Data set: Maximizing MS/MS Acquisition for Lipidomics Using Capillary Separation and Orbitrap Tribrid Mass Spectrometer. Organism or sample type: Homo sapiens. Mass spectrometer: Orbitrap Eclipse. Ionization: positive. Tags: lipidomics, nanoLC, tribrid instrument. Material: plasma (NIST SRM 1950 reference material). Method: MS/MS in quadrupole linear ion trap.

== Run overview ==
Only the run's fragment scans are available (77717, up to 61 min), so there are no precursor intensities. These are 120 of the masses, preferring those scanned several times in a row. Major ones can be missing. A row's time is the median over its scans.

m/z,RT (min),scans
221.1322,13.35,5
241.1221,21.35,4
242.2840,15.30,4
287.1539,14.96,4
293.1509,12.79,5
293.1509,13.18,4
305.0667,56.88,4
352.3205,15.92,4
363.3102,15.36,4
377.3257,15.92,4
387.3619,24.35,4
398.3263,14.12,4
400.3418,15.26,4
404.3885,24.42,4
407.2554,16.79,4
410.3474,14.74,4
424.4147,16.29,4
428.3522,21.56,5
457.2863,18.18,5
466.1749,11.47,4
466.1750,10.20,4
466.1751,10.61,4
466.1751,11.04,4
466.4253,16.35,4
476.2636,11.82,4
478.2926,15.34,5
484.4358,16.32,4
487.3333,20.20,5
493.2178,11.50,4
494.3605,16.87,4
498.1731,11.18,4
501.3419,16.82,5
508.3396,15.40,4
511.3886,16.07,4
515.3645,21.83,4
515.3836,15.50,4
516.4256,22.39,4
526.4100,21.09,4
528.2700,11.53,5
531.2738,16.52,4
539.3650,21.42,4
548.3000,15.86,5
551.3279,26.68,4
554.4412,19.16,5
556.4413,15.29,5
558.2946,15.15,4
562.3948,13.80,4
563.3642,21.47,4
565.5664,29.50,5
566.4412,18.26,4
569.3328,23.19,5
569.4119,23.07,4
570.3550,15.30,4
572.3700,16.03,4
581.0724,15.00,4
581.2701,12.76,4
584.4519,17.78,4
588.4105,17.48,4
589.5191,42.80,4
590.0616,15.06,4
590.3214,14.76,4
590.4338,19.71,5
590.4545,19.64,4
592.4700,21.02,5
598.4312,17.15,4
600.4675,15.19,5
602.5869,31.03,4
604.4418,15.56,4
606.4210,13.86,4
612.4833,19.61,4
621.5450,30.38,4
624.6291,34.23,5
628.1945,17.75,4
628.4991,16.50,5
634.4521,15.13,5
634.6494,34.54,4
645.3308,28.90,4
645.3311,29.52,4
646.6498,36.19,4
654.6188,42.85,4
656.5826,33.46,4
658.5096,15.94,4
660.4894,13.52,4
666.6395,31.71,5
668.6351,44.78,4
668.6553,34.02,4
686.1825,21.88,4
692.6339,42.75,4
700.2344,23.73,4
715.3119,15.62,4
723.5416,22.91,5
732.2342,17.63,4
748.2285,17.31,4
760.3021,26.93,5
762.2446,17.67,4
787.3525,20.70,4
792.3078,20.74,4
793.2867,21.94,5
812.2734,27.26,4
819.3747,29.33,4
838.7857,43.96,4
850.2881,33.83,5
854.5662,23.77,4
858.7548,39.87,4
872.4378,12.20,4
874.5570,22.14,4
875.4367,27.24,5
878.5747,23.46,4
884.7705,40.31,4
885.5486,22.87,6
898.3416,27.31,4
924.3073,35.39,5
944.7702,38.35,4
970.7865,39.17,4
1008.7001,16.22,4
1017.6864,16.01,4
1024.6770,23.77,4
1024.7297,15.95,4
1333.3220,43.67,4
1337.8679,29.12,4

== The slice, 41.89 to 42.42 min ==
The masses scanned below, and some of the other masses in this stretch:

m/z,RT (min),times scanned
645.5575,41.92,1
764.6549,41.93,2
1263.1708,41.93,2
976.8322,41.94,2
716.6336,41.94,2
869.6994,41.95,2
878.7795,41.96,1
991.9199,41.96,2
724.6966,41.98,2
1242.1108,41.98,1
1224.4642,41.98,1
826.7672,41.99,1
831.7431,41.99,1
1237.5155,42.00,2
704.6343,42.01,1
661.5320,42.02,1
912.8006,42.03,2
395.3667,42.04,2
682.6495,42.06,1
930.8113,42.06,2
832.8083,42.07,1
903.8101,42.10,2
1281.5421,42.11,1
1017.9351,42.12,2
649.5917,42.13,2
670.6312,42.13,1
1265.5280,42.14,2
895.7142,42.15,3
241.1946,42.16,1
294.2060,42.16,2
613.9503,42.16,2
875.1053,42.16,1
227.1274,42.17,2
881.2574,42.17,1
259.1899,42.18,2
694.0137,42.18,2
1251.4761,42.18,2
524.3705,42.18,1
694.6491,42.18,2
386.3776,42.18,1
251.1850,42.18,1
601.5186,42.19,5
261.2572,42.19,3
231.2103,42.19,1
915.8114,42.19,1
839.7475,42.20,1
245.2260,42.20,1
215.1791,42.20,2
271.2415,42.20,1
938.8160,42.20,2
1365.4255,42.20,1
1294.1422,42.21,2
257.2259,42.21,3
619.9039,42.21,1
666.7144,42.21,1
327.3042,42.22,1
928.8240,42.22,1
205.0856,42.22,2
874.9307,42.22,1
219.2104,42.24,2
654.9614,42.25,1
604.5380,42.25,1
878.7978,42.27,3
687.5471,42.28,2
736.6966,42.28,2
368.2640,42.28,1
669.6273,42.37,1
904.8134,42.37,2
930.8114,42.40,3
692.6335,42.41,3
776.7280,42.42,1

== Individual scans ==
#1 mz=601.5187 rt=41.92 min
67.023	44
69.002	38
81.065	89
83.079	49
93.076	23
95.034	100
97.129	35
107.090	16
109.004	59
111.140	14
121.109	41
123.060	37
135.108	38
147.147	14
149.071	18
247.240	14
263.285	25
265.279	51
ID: Ion formula C39H69O4+; adduct and structure open. This scan alone may not settle the call.

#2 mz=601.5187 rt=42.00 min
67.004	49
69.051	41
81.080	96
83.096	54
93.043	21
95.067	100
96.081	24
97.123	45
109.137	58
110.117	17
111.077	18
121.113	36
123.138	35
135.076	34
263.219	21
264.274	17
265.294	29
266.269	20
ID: Ion formula C39H69O4+; adduct and structure open. This scan alone may not settle the call. Much of the strong signal is not assigned to this ion.

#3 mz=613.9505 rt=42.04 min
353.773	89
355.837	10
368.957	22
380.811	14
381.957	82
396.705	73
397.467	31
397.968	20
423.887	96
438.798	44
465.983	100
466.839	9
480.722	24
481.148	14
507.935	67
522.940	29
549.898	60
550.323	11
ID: Likely inorganic or metal-containing ion. Confidence 0.65.

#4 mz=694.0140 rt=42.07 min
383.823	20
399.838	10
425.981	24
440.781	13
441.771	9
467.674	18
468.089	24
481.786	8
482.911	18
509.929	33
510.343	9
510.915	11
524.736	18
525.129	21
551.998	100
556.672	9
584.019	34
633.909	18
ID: Likely inorganic or metal-containing ion. Confidence 0.65.

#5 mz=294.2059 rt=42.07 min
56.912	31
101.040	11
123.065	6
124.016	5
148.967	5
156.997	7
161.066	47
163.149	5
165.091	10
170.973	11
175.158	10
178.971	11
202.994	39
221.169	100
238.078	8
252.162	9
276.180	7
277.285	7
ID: Best ion formula, uncertain: C17H28NO3+. This scan alone may not settle the call. Much of the strong signal is not assigned to this ion.

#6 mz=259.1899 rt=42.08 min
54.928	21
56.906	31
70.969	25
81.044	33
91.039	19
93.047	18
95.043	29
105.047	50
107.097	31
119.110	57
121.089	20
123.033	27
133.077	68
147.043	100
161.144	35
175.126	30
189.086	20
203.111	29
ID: Unassigned.

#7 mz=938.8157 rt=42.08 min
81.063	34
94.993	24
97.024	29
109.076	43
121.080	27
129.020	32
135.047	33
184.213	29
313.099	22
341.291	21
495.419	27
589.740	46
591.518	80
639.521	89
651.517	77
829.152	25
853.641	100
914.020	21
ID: Best ion formula, uncertain: C60H108NO6+. Much of the strong signal is not assigned to this ion.

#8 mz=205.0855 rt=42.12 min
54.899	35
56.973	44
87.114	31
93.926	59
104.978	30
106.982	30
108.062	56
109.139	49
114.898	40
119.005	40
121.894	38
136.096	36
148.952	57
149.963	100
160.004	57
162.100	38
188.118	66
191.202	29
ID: Unknown.

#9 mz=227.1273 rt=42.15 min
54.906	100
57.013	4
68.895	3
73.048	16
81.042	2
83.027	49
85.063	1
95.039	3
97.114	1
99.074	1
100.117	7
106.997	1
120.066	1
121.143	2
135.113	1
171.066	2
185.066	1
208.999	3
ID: Best ion formula, uncertain: C12H19O4+. This scan alone may not settle the call. Much of the strong signal is not assigned to this ion.

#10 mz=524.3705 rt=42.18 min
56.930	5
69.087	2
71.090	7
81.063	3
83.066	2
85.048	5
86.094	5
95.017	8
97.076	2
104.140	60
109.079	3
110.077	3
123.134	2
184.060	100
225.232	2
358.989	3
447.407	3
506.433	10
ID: Best ion formula, uncertain: C26H55NO7P+. Confidence 0.85.

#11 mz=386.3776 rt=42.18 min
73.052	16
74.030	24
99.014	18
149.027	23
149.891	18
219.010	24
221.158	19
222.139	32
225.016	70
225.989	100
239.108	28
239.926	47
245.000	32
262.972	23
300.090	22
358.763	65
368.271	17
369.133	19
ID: No confident match or formula.

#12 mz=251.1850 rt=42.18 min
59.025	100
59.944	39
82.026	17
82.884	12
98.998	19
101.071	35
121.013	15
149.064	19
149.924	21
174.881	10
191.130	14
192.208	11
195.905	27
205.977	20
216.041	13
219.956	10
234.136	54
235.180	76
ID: Unassigned.

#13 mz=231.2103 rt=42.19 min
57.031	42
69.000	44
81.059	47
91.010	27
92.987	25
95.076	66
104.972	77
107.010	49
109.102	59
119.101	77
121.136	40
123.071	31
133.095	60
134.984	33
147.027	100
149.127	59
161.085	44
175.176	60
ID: Unknown.

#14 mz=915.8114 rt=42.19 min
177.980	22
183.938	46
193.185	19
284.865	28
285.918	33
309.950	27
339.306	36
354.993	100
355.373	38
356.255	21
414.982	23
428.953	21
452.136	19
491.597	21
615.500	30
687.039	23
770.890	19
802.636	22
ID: Best ion formula, uncertain: C57H107N2O6+. Another ion of the same compound would help confirm this. Much of the strong signal is not assigned to this ion.

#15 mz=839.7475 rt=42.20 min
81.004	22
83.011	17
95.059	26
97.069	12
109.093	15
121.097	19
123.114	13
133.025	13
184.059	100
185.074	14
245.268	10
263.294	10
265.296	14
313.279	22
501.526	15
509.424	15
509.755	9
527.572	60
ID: No annotation.

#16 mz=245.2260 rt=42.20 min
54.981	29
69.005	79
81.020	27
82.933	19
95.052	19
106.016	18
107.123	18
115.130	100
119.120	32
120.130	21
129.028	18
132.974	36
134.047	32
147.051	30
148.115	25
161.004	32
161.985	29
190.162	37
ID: Not annotated.

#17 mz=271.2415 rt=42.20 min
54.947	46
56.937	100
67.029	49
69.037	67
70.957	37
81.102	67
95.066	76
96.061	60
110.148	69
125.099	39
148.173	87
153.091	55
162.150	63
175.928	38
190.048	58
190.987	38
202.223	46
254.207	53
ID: Unassigned.

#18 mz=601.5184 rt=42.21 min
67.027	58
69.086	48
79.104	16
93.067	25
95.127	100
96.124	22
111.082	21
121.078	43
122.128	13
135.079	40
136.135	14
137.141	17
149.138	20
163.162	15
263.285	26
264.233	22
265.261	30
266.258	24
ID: Ion formula C39H69O4+; adduct and structure open. This scan alone may not settle the call. Much of the strong signal is not assigned to this ion.

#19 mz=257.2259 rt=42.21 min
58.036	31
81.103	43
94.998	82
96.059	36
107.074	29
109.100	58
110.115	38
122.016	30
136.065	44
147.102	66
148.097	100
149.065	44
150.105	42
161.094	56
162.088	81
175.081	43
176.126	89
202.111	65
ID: Best ion formula, uncertain: C19H29+. This scan alone may not settle the call. Much of the strong signal is not assigned to this ion.

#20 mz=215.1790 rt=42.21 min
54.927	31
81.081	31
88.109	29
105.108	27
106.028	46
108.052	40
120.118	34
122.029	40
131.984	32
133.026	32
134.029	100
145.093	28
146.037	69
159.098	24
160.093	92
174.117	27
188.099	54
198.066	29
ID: No annotation.

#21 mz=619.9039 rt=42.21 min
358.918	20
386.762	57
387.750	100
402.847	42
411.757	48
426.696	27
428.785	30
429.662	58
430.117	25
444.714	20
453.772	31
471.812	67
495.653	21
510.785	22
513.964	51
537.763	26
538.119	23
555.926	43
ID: Likely inorganic or metal-containing ion. Confidence 0.65.

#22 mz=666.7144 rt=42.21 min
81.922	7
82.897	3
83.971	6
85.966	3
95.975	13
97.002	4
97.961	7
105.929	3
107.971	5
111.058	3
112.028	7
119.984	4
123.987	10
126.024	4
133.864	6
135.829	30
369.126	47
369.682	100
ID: Likely inorganic or metal-containing ion. Confidence 0.65.

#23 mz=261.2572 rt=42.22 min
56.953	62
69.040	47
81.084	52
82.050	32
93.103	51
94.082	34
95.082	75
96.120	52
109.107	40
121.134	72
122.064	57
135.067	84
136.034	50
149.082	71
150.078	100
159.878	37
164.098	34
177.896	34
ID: No annotation.

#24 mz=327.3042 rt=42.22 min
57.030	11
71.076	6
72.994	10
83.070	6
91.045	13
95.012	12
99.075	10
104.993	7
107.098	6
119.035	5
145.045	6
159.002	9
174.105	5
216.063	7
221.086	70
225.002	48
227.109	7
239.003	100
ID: No annotation.

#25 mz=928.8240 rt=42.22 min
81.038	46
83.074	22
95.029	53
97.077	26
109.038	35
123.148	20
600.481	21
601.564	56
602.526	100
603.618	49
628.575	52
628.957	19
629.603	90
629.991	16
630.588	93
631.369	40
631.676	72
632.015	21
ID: Best ion formula, uncertain: C59H108NO6+. The selected precursor is its M+2 isotope peak.

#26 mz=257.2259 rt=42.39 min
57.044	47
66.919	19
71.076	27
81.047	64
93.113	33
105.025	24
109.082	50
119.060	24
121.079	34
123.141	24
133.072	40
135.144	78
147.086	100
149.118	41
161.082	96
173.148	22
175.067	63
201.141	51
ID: Unassigned.

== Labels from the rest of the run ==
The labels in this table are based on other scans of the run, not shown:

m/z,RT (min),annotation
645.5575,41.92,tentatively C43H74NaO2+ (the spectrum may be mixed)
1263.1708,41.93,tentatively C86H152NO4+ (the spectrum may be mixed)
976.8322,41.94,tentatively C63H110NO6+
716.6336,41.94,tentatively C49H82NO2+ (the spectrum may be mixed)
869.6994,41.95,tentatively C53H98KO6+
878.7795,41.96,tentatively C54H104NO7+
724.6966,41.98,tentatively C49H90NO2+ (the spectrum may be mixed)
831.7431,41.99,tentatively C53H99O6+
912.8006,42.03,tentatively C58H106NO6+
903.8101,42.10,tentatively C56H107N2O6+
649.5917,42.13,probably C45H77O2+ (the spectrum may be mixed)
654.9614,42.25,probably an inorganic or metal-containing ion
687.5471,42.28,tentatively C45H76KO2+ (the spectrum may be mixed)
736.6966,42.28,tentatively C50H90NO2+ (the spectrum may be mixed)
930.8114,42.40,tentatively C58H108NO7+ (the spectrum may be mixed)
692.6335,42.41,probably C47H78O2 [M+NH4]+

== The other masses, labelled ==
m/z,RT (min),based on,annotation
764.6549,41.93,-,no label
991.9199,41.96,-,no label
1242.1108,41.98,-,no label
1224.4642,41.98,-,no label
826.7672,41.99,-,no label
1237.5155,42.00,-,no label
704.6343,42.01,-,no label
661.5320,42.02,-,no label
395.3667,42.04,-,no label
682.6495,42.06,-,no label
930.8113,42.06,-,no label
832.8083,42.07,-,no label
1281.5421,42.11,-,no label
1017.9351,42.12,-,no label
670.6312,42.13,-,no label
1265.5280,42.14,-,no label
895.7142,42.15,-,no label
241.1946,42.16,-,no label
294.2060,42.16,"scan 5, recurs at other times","tentatively C17H28NO3+ (the spectrum may be mixed) (perhaps background, or a peak's tail)"
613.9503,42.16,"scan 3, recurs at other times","probably an inorganic or metal-containing ion (perhaps background, or a peak's tail)"
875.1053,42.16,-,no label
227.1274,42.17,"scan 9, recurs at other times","tentatively C12H19O4+ (the spectrum may be mixed) (perhaps background, or a peak's tail)"
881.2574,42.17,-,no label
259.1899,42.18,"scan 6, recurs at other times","no label (perhaps background, or a peak's tail)"
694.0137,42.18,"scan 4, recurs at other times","probably an inorganic or metal-containing ion (perhaps background, or a peak's tail)"
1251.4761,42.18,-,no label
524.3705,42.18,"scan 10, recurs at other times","tentatively C26H55NO7P+ (perhaps background, or a peak's tail)"
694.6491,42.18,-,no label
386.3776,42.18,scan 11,no label
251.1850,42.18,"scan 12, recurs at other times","no label (perhaps background, or a peak's tail)"
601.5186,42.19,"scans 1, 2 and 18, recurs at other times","probably C39H69O4+ (perhaps background, or a peak's tail)"
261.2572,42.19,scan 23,no label
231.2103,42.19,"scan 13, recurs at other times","no label (perhaps background, or a peak's tail)"
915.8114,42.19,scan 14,tentatively C57H107N2O6+ (the spectrum may be mixed)
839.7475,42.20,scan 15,no label
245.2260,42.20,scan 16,no label
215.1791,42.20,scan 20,no label
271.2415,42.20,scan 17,no label
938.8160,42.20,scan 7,tentatively C60H108NO6+ (the spectrum may be mixed)
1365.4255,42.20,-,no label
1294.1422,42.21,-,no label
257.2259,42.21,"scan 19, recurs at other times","tentatively C19H29+ (the spectrum may be mixed) (perhaps background, or a peak's tail)"
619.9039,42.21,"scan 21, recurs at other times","probably an inorganic or metal-containing ion (perhaps background, or a peak's tail)"
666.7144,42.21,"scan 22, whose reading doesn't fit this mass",no label
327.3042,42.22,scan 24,no label
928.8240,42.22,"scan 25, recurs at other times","perhaps an isotope peak of C59H108NO6+ (perhaps background, or a peak's tail)"
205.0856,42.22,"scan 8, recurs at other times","no label (perhaps background, or a peak's tail)"
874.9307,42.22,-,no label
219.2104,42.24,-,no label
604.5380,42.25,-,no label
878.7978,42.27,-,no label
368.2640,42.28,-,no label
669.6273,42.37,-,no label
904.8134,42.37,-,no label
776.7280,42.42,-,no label